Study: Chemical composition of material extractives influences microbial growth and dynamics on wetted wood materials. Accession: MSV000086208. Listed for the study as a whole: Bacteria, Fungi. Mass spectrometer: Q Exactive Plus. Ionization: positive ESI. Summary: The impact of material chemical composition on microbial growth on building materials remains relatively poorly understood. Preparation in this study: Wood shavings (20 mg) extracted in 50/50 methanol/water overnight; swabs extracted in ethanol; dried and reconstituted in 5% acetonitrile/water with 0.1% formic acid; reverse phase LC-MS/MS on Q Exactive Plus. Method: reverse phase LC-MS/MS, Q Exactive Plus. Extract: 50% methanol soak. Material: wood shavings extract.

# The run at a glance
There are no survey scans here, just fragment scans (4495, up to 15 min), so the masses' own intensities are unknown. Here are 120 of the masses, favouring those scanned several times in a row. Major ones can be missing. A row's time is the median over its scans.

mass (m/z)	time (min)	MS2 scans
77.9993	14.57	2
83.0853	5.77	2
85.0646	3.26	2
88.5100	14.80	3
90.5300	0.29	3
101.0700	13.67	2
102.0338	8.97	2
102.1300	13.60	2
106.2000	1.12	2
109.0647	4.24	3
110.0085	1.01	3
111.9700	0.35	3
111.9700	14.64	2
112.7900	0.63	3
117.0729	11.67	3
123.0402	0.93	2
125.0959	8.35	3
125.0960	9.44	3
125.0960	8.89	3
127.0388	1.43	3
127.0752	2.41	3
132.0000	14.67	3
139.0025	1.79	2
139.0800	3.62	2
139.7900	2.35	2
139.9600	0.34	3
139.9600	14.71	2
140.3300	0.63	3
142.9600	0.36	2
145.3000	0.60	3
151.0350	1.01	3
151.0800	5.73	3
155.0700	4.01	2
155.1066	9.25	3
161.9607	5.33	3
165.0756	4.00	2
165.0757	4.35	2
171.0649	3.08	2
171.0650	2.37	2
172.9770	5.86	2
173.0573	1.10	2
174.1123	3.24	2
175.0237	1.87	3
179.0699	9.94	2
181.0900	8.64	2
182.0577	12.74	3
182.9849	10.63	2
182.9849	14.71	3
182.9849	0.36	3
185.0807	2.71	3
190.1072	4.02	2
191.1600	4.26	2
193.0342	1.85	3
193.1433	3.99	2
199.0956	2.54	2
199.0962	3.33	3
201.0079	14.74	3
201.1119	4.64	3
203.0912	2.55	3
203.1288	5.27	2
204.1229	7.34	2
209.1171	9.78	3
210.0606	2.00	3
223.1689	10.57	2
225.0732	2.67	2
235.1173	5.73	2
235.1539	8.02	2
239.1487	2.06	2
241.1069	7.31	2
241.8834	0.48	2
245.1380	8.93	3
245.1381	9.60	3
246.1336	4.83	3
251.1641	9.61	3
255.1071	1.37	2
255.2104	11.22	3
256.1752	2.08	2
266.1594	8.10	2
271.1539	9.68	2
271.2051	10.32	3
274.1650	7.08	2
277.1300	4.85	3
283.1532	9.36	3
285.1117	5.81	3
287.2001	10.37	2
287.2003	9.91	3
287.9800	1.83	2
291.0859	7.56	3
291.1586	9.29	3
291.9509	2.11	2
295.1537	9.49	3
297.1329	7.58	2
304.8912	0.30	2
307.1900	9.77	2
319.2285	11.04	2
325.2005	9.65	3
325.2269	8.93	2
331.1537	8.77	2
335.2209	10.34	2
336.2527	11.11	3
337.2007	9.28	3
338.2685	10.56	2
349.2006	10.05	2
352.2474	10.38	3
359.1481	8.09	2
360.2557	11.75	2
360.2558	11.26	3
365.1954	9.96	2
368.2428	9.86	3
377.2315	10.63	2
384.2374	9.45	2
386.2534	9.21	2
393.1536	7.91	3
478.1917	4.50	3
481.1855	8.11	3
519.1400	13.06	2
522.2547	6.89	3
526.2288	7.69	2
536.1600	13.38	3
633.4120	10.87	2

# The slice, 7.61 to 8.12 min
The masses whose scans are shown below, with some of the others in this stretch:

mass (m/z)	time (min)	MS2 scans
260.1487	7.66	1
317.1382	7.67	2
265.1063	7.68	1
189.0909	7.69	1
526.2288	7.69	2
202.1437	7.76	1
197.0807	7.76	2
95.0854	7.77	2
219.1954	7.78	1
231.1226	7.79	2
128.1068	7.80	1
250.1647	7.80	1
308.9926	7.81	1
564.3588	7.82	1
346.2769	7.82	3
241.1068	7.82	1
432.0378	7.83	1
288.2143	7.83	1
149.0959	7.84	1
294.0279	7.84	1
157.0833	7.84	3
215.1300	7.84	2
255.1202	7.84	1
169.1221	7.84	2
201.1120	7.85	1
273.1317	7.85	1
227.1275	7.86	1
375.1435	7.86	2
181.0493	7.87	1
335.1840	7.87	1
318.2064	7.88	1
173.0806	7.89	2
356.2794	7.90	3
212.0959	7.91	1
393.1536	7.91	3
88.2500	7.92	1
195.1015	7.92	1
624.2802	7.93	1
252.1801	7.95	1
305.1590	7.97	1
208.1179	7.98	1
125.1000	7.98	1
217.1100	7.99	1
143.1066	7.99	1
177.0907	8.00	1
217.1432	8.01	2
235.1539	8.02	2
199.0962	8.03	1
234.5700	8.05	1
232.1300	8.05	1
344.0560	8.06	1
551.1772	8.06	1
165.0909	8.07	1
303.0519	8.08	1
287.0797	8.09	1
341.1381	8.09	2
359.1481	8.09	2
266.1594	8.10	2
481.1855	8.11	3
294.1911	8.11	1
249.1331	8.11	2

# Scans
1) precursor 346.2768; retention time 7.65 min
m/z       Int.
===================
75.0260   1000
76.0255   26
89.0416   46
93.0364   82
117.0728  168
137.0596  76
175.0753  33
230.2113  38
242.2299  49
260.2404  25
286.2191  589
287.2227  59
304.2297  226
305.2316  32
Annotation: Formula C19H39NO2S ([M+H]+), rings plus double bonds: 1. No structure assigned.
Assigned peaks: m/z 75.0260 C3H7S+ | m/z 89.0416 C4H9S+ | m/z 93.0364 C3H9OS+ | m/z 117.0728 C6H13S+ | m/z 286.2191 C16H32NOS+ (loss of C3H8O) | m/z 304.2297 C16H34NO2S+ (loss of C3H6)

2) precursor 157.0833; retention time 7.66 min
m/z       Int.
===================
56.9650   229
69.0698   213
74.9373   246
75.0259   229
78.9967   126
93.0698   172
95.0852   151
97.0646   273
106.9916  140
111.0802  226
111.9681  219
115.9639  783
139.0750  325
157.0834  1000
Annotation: Ion formula probably C6H14NaO3+. Another ion of the same compound would help confirm this. Much of the strong signal is not assigned to this ion.

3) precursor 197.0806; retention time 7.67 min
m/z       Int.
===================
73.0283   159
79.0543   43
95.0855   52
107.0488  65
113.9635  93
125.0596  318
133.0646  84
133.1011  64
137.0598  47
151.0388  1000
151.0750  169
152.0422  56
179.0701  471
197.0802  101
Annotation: Composition C10H13O4+; not identified further.
Assigned peaks: m/z 73.0283 C3H5O2+ | m/z 79.0543 C6H7+ | m/z 95.0855 C7H11+ | m/z 107.0488 C7H7O+ (loss of C3H6O3) | m/z 125.0596 C7H9O2+ (loss of C3H4O2) | m/z 133.0646 C9H9O+ (loss of CH2O2 + H2O) | m/z 137.0598 C8H9O2+ (loss of C2H4O2) | m/z 151.0388 C8H7O3+ (loss of C2H6O) | m/z 151.0750 C9H11O2+ (loss of CH2O2) | m/z 179.0701 C10H11O3+ (loss of H2O) | m/z 197.0802 C10H13O4+ (precursor)

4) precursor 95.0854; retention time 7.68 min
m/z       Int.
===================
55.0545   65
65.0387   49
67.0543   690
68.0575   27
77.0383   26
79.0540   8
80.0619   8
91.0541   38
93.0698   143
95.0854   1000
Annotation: Composition C7H11+; not identified further. Possibly formed in the source.
Assigned peaks: m/z 55.0545 C4H7+ (loss of C3H4) | m/z 65.0387 C5H5+ (loss of C2H6) | m/z 67.0543 C5H7+ (loss of C2H4) | m/z 95.0854 C7H11+ (precursor)

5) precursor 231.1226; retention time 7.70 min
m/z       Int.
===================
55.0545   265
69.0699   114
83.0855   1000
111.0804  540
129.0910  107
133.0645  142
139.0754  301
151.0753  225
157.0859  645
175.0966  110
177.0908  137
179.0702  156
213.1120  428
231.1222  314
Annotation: Composition C11H19O5+; not identified further.
Assigned peaks: m/z 55.0545 C4H7+ | m/z 69.0699 C5H9+ | m/z 83.0855 C6H11+ | m/z 111.0804 C7H11O+ | m/z 129.0910 C7H13O2+ | m/z 133.0645 C9H9O+ | m/z 139.0754 C8H11O2+ (loss of C3H8O3) | m/z 151.0753 C9H11O2+ | m/z 157.0859 C8H13O3+ (loss of C3H6O2) | m/z 175.0966 C8H15O4+ (loss of C3H4O) | m/z 177.0908 C11H13O2+ (loss of 3 H2O) | m/z 179.0702 C10H11O3+ | m/z 213.1120 C11H17O4+ (loss of H2O) | m/z 231.1222 C11H19O5+ (precursor)

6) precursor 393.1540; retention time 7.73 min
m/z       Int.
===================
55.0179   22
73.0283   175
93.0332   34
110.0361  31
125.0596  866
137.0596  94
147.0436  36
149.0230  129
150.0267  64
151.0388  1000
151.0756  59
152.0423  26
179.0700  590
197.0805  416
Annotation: Composition C20H25O8+; not identified further.
Assigned peaks: m/z 73.0283 C3H5O2+ | m/z 125.0596 C7H9O2+ | m/z 137.0596 C8H9O2+ | m/z 149.0230 C8H5O3+ | m/z 151.0388 C8H7O3+ | m/z 151.0756 C9H11O2+ | m/z 179.0700 C10H11O3+ | m/z 197.0805 C10H13O4+

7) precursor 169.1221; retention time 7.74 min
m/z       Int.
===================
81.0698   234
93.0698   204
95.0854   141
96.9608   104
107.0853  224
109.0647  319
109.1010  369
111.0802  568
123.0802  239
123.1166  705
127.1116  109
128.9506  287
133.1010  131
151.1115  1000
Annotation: Composition C10H17O2+; not identified further.
Assigned peaks: m/z 81.0698 C6H9+ (loss of C4H8O2) | m/z 93.0698 C7H9+ (loss of C3H8O2) | m/z 95.0854 C7H11+ (loss of C3H6O2) | m/z 107.0853 C8H11+ (loss of C2H6O2) | m/z 109.0647 C7H9O+ (loss of C3H8O) | m/z 109.1010 C8H13+ (loss of C2H4O2) | m/z 111.0802 C7H11O+ (loss of C3H6O) | m/z 123.0802 C8H11O+ (loss of C2H6O) | m/z 123.1166 C9H15+ (loss of CH2O2) | m/z 127.1116 C8H15O+ (loss of C2H2O) | m/z 133.1010 C10H13+ (loss of 2 H2O) | m/z 151.1115 C10H15O+ (loss of H2O)

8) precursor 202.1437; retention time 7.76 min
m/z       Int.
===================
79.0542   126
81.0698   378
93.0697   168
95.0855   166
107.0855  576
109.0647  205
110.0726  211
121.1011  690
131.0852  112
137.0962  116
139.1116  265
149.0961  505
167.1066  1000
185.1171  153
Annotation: Ion C10H20NO3+, likely [M+NH4]+ of C10H16O3; structure open.
Chance of each structure for C10H16O3 [M+NH4]+: CC(=O)CCCCC1CCC(=O)O1 (in silico), p=17% | CC(=O)CCC1CC(=O)OC1(C)C, p=3% | 6,6-dimethyl-5-(2-oxopropyl)oxan-2-one, CC(=O)CC1CCC(=O)OC1(C)C, p=3% | something else, p=77%
Assigned peaks: m/z 79.0542 C6H7+ | m/z 81.0698 C6H9+ | m/z 93.0697 C7H9+ | m/z 95.0855 C7H11+ | m/z 107.0855 C8H11+ | m/z 109.0647 C7H9O+ | m/z 121.1011 C9H13+ | m/z 131.0852 C10H11+ | m/z 137.0962 C9H13O+ | m/z 139.1116 C9H15O+ (loss of CH5NO2) | m/z 149.0961 C10H13O+ (loss of 2 H2O + NH3) | m/z 167.1066 C10H15O2+ (loss of H2O + NH3) | m/z 185.1171 C10H17O3+ (loss of NH3)

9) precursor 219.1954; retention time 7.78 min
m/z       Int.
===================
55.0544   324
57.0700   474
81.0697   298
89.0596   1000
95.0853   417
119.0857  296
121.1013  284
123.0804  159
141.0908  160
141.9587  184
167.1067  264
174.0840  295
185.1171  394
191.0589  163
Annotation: Composition C12H27O3+; not identified further.
Chance of each structure for C12H26O3 [M+H]+: 8,8-Dimethoxy-2,6-dimethyl-2-octanol, COC(CC(C)CCCC(C)(C)O)OC, p=32% | CCCCOC(OCC(C)C)C(C)(C)O, p=5% | CC(CCC(O)C(C)(C)O)CC(C)(C)O (in silico), p=3% | something else, p=60%
Assigned peaks: m/z 55.0544 C4H7+ | m/z 57.0700 C4H9+ | m/z 81.0697 C6H9+ | m/z 95.0853 C7H11+ | m/z 121.1013 C9H13+

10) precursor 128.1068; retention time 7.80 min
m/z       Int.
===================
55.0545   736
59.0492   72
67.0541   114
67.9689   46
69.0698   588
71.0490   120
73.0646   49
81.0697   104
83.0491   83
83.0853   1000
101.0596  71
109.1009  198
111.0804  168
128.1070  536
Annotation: Composition C7H14NO+; not identified further.
Assigned peaks: m/z 55.0545 C4H7+ (loss of C3H7NO) | m/z 59.0492 C3H7O+ (loss of C4H7N) | m/z 67.0541 C5H7+ (loss of C2H7NO) | m/z 69.0698 C5H9+ (loss of C2H5NO) | m/z 71.0490 C4H7O+ (loss of C3H7N) | m/z 73.0646 C4H9O+ (loss of C3H5N) | m/z 81.0697 C6H9+ (loss of CH5NO) | m/z 83.0491 C5H7O+ (loss of C2H7N) | m/z 83.0853 C6H11+ (loss of CH3NO) | m/z 111.0804 C7H11O+ (loss of NH3) | m/z 128.1070 C7H14NO+ (precursor)

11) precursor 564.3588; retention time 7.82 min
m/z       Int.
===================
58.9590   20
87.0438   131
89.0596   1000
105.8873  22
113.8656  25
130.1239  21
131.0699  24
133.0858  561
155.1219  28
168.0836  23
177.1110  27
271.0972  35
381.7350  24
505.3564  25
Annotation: C24H50O13, seen as [M+NH4]+; assigned to dodecaethylene glycol, OCCOCCOCCOCCOCCOCCOCCOCCOCCOCCOCCOCCO. Class: Organooxygen compounds.
Chance of each structure for C24H50O13 [M+NH4]+: dodecaethylene glycol, OCCOCCOCCOCCOCCOCCOCCOCCOCCOCCOCCOCCO, p=95% | something else, p=5%
Assigned peaks: m/z 87.0438 C4H7O2+ | m/z 89.0596 C4H9O2+ | m/z 133.0858 C6H13O3+

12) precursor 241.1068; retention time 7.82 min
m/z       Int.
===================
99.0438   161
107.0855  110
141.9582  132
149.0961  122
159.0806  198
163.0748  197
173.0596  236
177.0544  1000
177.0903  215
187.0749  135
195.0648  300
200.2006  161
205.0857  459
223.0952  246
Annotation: Ion C12H17O5+, likely [M+H]+ of C12H16O5; structure open.
Assigned peaks: m/z 99.0438 C5H7O2+ | m/z 107.0855 C8H11+ | m/z 149.0961 C10H13O+ (loss of C2H4O4) | m/z 159.0806 C11H11O+ | m/z 163.0748 C10H11O2+ (loss of C2H6O3) | m/z 173.0596 C11H9O2+ | m/z 177.0544 C10H9O3+ | m/z 177.0903 C11H13O2+ (loss of CH2O2 + H2O) | m/z 187.0749 C12H11O2+ (loss of 3 H2O) | m/z 195.0648 C10H11O4+ (loss of C2H6O) | m/z 205.0857 C12H13O3+ (loss of 2 H2O)

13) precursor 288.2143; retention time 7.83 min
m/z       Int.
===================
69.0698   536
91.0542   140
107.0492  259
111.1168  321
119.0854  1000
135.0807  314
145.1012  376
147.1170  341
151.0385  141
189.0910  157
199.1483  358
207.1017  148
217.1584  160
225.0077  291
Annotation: Small ions: 69.0698 C5H9+. Formula: undetermined. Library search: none.

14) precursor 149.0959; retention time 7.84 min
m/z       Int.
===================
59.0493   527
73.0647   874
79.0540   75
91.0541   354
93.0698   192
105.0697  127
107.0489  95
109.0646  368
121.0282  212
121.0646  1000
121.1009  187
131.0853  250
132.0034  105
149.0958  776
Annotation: Comes out with scan 8, and together they fit one molecule, C10H16O3, as [M+NH4]+ there and [M+H-2H2O]+ here. That would make the ion C10H13O+.
Assigned peaks: m/z 59.0493 C3H7O+ (loss of C7H6) | m/z 73.0647 C4H9O+ (loss of C6H4) | m/z 79.0540 C6H7+ (loss of C4H6O) | m/z 91.0541 C7H7+ (loss of C3H6O) | m/z 93.0698 C7H9+ (loss of C3H4O) | m/z 105.0697 C8H9+ (loss of C2H4O) | m/z 107.0489 C7H7O+ (loss of C3H6) | m/z 109.0646 C7H9O+ (loss of C3H4) | m/z 121.0646 C8H9O+ (loss of C2H4) | m/z 121.1009 C9H13+ (loss of CO) | m/z 131.0853 C10H11+ (loss of H2O) | m/z 149.0958 C10H13O+ (precursor)

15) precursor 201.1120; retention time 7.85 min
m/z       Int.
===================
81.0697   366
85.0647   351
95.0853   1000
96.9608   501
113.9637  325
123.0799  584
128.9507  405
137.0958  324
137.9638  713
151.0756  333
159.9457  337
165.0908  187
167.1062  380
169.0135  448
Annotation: Composition C10H17O4+; not identified further. Possibly formed in the source.
Assigned peaks: m/z 81.0697 C6H9+ | m/z 85.0647 C5H9O+ | m/z 95.0853 C7H11+ | m/z 123.0799 C8H11O+ (loss of C2H6O3) | m/z 137.0958 C9H13O+ (loss of CH2O2 + H2O) | m/z 151.0756 C9H11O2+ | m/z 165.0908 C10H13O2+ (loss of 2 H2O)

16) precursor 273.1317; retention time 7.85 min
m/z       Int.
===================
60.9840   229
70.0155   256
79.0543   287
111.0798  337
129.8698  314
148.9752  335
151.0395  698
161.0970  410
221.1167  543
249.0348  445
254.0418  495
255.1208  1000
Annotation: Precursor loses H2O to 255.1208, C6H10O5 to 111.0798. Small ions: 79.0543 C6H7+. Ranked ion formulas (unconfirmed): C8H22ClN4O4+ 0.09. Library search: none.

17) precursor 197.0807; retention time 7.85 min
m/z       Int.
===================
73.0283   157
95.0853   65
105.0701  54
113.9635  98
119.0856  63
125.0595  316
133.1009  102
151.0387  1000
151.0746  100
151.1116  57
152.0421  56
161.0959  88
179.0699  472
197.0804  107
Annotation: Composition C10H13O4+; not identified further.
Assigned peaks: m/z 73.0283 C3H5O2+ | m/z 95.0853 C7H11+ | m/z 105.0701 C8H9+ (loss of C2H4O4) | m/z 119.0856 C9H11+ (loss of CH2O4) | m/z 125.0595 C7H9O2+ (loss of C3H4O2) | m/z 151.0387 C8H7O3+ (loss of C2H6O) | m/z 151.0746 C9H11O2+ (loss of CH2O2) | m/z 179.0699 C10H11O3+ (loss of H2O) | m/z 197.0804 C10H13O4+ (precursor)

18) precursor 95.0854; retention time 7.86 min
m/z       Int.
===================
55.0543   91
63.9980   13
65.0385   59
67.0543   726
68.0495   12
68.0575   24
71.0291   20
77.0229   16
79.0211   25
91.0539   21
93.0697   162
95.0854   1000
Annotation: Composition C7H11+; not identified further. Possibly formed in the source.
Assigned peaks: m/z 55.0543 C4H7+ (loss of C3H4) | m/z 65.0385 C5H5+ (loss of C2H6) | m/z 67.0543 C5H7+ (loss of C2H4) | m/z 95.0854 C7H11+ (precursor)

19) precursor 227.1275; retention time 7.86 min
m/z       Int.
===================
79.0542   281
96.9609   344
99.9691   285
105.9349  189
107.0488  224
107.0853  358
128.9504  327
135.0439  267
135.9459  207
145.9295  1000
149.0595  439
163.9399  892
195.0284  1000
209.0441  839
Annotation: Ion formula probably C12H19O4+. A better scan would help confirm this. Much of the strong signal is not assigned to this ion.

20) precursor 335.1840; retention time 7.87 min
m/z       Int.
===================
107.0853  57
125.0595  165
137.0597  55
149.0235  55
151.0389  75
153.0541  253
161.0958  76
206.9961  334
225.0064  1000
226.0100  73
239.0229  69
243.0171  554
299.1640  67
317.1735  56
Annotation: Small ions: 153.0541 C8H9O3+, 137.0597 C8H9O2+, 125.0595 C7H9O2+, 107.0853 C8H11+. Formula: undetermined. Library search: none.

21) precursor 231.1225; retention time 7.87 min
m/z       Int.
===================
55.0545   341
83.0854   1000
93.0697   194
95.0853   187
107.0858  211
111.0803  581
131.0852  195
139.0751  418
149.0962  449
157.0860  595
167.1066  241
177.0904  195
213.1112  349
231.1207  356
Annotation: Composition C11H19O5+; not identified further.
Chance of each structure for C11H18O5 [M+H]+: 8-(oxiran-2-ylmethoxy)-8-oxooctanoic acid, O=C(O)CCCCCCC(=O)OCC1CO1, p=15% | something else, p=85%
Assigned peaks: m/z 55.0545 C4H7+ | m/z 83.0854 C6H11+ | m/z 93.0697 C7H9+ | m/z 95.0853 C7H11+ | m/z 107.0858 C8H11+ | m/z 111.0803 C7H11O+ | m/z 131.0852 C10H11+ | m/z 139.0751 C8H11O2+ (loss of C3H8O3) | m/z 149.0962 C10H13O+ | m/z 157.0860 C8H13O3+ (loss of C3H6O2) | m/z 167.1066 C10H15O2+ (loss of CH2O2 + H2O) | m/z 177.0904 C11H13O2+ (loss of 3 H2O) | m/z 213.1112 C11H17O4+ (loss of H2O) | m/z 231.1207 C11H19O5+ (precursor)

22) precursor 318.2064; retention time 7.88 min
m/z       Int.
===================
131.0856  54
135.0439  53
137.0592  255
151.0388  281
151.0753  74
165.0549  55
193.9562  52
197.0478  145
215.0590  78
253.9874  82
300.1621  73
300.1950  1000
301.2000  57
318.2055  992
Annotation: Composition C19H28NO3+; not identified further.
Assigned peaks: m/z 131.0856 C10H11+ | m/z 135.0439 C8H7O2+ | m/z 137.0592 C8H9O2+ | m/z 151.0388 C8H7O3+ | m/z 151.0753 C9H11O2+ | m/z 165.0549 C9H9O3+ | m/z 300.1950 C19H26NO2+ (loss of H2O) | m/z 318.2055 C19H28NO3+ (precursor)

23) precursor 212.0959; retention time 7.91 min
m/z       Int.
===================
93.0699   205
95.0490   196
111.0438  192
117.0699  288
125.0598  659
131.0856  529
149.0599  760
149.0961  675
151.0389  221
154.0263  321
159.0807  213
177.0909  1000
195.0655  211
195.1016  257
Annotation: Small ions: 149.0961 C10H13O+, 131.0856 C10H11+, 117.0699 C9H9+, 93.0699 C7H9+. Formula: undetermined. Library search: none.

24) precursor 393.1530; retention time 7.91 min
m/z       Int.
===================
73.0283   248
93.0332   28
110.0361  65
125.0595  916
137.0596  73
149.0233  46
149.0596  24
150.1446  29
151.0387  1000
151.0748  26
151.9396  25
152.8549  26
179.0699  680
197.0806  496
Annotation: Composition C20H25O8+; not identified further. Class: Organooxygen compounds.
Assigned peaks: m/z 73.0283 C3H5O2+ | m/z 125.0595 C7H9O2+ | m/z 137.0596 C8H9O2+ | m/z 149.0233 C8H5O3+ | m/z 151.0387 C8H7O3+ | m/z 179.0699 C10H11O3+ | m/z 197.0806 C10H13O4+

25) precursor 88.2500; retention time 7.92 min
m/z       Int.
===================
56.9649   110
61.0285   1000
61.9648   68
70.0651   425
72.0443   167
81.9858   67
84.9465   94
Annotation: Formula: undetermined. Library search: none.

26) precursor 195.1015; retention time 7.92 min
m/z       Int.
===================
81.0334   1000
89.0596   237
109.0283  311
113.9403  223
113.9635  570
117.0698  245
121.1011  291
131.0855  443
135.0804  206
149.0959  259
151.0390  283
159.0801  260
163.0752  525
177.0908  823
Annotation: Composition C11H15O3+; not identified further.
Assigned peaks: m/z 81.0334 C5H5O+ | m/z 109.0283 C6H5O2+ (loss of C5H10O) | m/z 117.0698 C9H9+ (loss of C2H6O3) | m/z 121.1011 C9H13+ (loss of C2H2O3) | m/z 131.0855 C10H11+ (loss of CH2O2 + H2O) | m/z 135.0804 C9H11O+ (loss of C2H4O2) | m/z 149.0959 C10H13O+ (loss of CH2O2) | m/z 151.0390 C8H7O3+ (loss of C3H8) | m/z 159.0801 C11H11O+ (loss of 2 H2O) | m/z 163.0752 C10H11O2+ (loss of CH4O) | m/z 177.0908 C11H13O2+ (loss of H2O)

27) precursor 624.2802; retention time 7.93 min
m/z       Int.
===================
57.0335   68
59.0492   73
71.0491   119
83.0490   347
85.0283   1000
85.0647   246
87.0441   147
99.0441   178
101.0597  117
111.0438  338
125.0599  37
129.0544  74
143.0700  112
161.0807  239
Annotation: Small ions: 161.0807 C7H13O4+, 143.0700 C7H11O3+, 129.0544 C6H9O3+, 111.0438 C6H7O2+, 101.0597 C5H9O2+, 99.0441 C5H7O2+, 87.0441 C4H7O2+, 85.0647 C5H9O+, 85.0283 C4H5O2+, 83.0490 C5H7O+, 71.0491 C4H7O+, 59.0492 C3H7O+, 57.0335 C3H5O+. Ranked ion formulas (unconfirmed): C34H42NO10+ 0.48. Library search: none.

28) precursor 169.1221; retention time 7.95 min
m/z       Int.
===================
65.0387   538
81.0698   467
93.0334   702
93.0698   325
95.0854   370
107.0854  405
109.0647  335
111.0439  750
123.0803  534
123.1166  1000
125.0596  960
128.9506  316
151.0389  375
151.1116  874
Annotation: Composition C10H17O2+; not identified further.
Assigned peaks: m/z 65.0387 C5H5+ | m/z 81.0698 C6H9+ (loss of C4H8O2) | m/z 93.0698 C7H9+ (loss of C3H8O2) | m/z 95.0854 C7H11+ (loss of C3H6O2) | m/z 107.0854 C8H11+ (loss of C2H6O2) | m/z 109.0647 C7H9O+ (loss of C3H8O) | m/z 111.0439 C6H7O2+ (loss of C4H10) | m/z 123.0803 C8H11O+ (loss of C2H6O) | m/z 123.1166 C9H15+ (loss of CH2O2) | m/z 125.0596 C7H9O2+ (loss of C3H8) | m/z 151.1116 C10H15O+ (loss of H2O)

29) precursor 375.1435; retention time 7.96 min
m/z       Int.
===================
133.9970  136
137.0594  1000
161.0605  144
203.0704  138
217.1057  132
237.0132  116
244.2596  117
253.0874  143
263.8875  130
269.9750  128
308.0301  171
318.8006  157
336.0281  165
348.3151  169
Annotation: Ion C20H23O7+, likely [M+H]+ of C20H22O7; structure open.

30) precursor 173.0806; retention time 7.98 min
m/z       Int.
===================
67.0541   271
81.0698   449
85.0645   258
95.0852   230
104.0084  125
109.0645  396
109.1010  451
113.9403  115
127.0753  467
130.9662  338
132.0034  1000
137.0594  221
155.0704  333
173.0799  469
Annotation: Composition C8H13O4+; not identified further. Possibly formed in the source.
Assigned peaks: m/z 67.0541 C5H7+ | m/z 81.0698 C6H9+ (loss of C2H4O4) | m/z 85.0645 C5H9O+ (loss of C3H4O3) | m/z 95.0852 C7H11+ (loss of CH2O4) | m/z 109.0645 C7H9O+ (loss of CH2O2 + H2O) | m/z 127.0753 C7H11O2+ (loss of CH2O2) | m/z 137.0594 C8H9O2+ (loss of 2 H2O) | m/z 155.0704 C8H11O3+ (loss of H2O) | m/z 173.0799 C8H13O4+ (precursor)

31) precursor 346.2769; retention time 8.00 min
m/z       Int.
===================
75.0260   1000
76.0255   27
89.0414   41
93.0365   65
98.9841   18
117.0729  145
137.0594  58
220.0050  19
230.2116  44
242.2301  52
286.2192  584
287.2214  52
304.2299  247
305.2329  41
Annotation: Precursor loses C3H6 to 304.2299. Ranked ion formulas (unconfirmed): C19H40NO2S+ 0.66. The first would be C19H39NO2S as [M+H]+. Assuming C19H40NO2S+: fragment formulas: 304.2299 C16H34NO2S+, 286.2192 C16H32NOS+, 230.2116 C13H28NO2+, 117.0729 C6H13S+, 93.0365 C3H9OS+, 89.0414 C4H9S+, 75.0260 C3H7S+. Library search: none.

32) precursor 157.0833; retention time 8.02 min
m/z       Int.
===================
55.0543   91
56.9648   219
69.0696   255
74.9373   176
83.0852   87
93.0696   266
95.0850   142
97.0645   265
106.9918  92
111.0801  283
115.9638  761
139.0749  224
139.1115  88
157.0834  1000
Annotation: Composition C6H14NaO3+; not identified further. Another ion of the same compound would help confirm this.

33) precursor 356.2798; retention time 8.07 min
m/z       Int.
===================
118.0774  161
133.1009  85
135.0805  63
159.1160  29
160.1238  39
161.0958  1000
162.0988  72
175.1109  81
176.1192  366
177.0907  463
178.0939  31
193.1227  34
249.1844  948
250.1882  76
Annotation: Tentatively 1,4-bis(2-tert-butylperoxypropan-2-yl)benzene, CC(C)(C)OOC(C)(C)c1ccc(C(C)(C)OOC(C)(C)C)cc1 (C20H34O4, [M+NH4]+).
Chance of each structure for C20H34O4 [M+NH4]+: 1,4-bis(2-tert-butylperoxypropan-2-yl)benzene, CC(C)(C)OOC(C)(C)c1ccc(C(C)(C)OOC(C)(C)C)cc1, p=56% | something else, p=44%
Assigned peaks: m/z 118.0774 C9H10+• | m/z 133.1009 C10H13+ | m/z 135.0805 C9H11O+ | m/z 161.0958 C11H13O+ | m/z 175.1109 C12H15O+ | m/z 176.1192 C12H16O+• | m/z 177.0907 C11H13O2+

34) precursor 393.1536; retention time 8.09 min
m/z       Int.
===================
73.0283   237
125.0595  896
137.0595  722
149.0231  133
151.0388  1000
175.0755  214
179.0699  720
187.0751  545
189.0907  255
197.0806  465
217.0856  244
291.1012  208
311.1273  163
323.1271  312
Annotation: Ion formula probably C20H25O8+.
Assigned peaks: m/z 73.0283 C3H5O2+ | m/z 125.0595 C7H9O2+ | m/z 137.0595 C8H9O2+ | m/z 149.0231 C8H5O3+ | m/z 151.0388 C8H7O3+ | m/z 175.0755 C11H11O2+ | m/z 179.0699 C10H11O3+ | m/z 187.0751 C12H11O2+ | m/z 189.0907 C12H13O2+ | m/z 197.0806 C10H13O4+ | m/z 217.0856 C13H13O3+ | m/z 291.1012 C19H15O3+ | m/z 311.1273 C19H19O4+

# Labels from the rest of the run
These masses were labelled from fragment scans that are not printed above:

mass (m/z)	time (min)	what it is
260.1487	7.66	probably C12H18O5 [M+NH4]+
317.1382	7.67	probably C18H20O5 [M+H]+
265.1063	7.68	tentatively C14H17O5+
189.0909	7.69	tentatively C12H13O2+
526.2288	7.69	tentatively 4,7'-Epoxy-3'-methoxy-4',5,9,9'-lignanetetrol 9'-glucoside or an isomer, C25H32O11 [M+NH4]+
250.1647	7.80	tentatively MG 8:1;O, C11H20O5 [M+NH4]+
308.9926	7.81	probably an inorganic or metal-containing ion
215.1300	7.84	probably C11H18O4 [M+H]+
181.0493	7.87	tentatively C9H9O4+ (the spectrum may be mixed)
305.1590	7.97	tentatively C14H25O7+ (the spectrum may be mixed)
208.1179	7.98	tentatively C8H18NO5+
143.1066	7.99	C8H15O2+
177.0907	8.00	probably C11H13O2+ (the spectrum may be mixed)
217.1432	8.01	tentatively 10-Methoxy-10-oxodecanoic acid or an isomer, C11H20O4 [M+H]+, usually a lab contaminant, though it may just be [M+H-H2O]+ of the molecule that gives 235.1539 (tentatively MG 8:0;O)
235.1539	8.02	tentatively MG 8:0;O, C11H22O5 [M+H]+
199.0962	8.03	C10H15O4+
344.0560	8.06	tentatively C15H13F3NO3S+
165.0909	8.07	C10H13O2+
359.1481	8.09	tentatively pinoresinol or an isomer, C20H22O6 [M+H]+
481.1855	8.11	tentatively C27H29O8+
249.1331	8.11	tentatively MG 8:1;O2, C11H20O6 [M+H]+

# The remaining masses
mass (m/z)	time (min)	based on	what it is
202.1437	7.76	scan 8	probably C10H16O3 [M+NH4]+
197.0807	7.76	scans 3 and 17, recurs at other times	C10H13O4+ (perhaps background, or a peak's tail)
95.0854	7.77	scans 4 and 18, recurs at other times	C7H11+ (perhaps background, or a peak's tail)
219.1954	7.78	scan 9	C12H27O3+
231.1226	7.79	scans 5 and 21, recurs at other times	C11H19O5+ (perhaps background, or a peak's tail)
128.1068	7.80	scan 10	C7H14NO+
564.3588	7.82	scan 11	dodecaethylene glycol, C24H50O13 [M+NH4]+, usually a lab contaminant
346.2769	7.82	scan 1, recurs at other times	probably C19H39NO2S [M+H]+ (perhaps background, or a peak's tail)
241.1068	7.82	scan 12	probably C12H16O5 [M+H]+
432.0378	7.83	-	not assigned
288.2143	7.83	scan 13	not assigned
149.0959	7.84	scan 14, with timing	probably [M+H-2H2O]+ of the molecule that gives 202.1437 (C10H16O3)
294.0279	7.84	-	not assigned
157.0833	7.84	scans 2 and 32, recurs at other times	tentatively C6H14NaO3+ (the spectrum may be mixed) (perhaps background, or a peak's tail)
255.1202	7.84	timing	probably [M+Na]+ of the molecule that gives 250.1647 (tentatively MG 8:1;O)
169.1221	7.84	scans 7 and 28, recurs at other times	C10H17O2+ (perhaps background, or a peak's tail)
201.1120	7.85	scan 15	C10H17O4+
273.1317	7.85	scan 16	not assigned
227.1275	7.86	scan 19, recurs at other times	tentatively C12H19O4+ (the spectrum may be mixed) (perhaps background, or a peak's tail)
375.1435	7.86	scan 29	probably C20H22O7 [M+H]+
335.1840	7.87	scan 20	not assigned
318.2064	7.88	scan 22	C19H28NO3+
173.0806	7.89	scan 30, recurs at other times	C8H13O4+ (perhaps background, or a peak's tail)
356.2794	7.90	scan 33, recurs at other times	tentatively 1,4-bis(2-tert-butylperoxypropan-2-yl)benzene, C20H34O4 [M+NH4]+, usually a lab contaminant (perhaps background, or a peak's tail)
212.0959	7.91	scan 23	not assigned
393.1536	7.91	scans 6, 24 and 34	C20H25O8+
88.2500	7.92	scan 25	not assigned
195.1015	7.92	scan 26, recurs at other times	C11H15O3+ (perhaps background, or a peak's tail)
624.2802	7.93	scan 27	not assigned
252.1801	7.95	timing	probably [M+NH4]+ of the molecule that gives 235.1539 (tentatively MG 8:0;O)
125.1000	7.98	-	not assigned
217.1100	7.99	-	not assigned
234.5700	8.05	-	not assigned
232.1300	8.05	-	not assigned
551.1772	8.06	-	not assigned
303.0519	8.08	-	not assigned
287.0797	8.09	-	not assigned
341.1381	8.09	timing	probably [M+H-H2O]+ of the molecule that gives 359.1481 (tentatively pinoresinol or an isomer)
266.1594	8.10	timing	probably [M+NH4]+ of the molecule that gives 249.1331 (tentatively MG 8:1;O2)
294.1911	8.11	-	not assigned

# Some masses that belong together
- At 7.76 min, 2 masses probably come from one molecule, C10H16O3: 202.1437 [M+NH4]+ and 149.0959 [M+H-2H2O]+.
- At 7.80 min, 2 masses probably come from one molecule, tentatively MG 8:1;O (C11H20O5): 250.1647 [M+NH4]+ and 255.1202 [M+Na]+.
- At 8.02 min, 2 masses probably come from one molecule, tentatively MG 8:0;O (C11H22O5): 235.1539 [M+H]+ and 252.1801 [M+NH4]+.
- At 8.09 min, 2 masses probably come from one molecule, tentatively pinoresinol or an isomer (C20H22O6): 359.1481 [M+H]+ and 341.1381 [M+H-H2O]+.
- At 8.11 min, 2 masses probably come from one molecule, tentatively MG 8:1;O2 (C11H20O6): 249.1331 [M+H]+ and 266.1594 [M+NH4]+.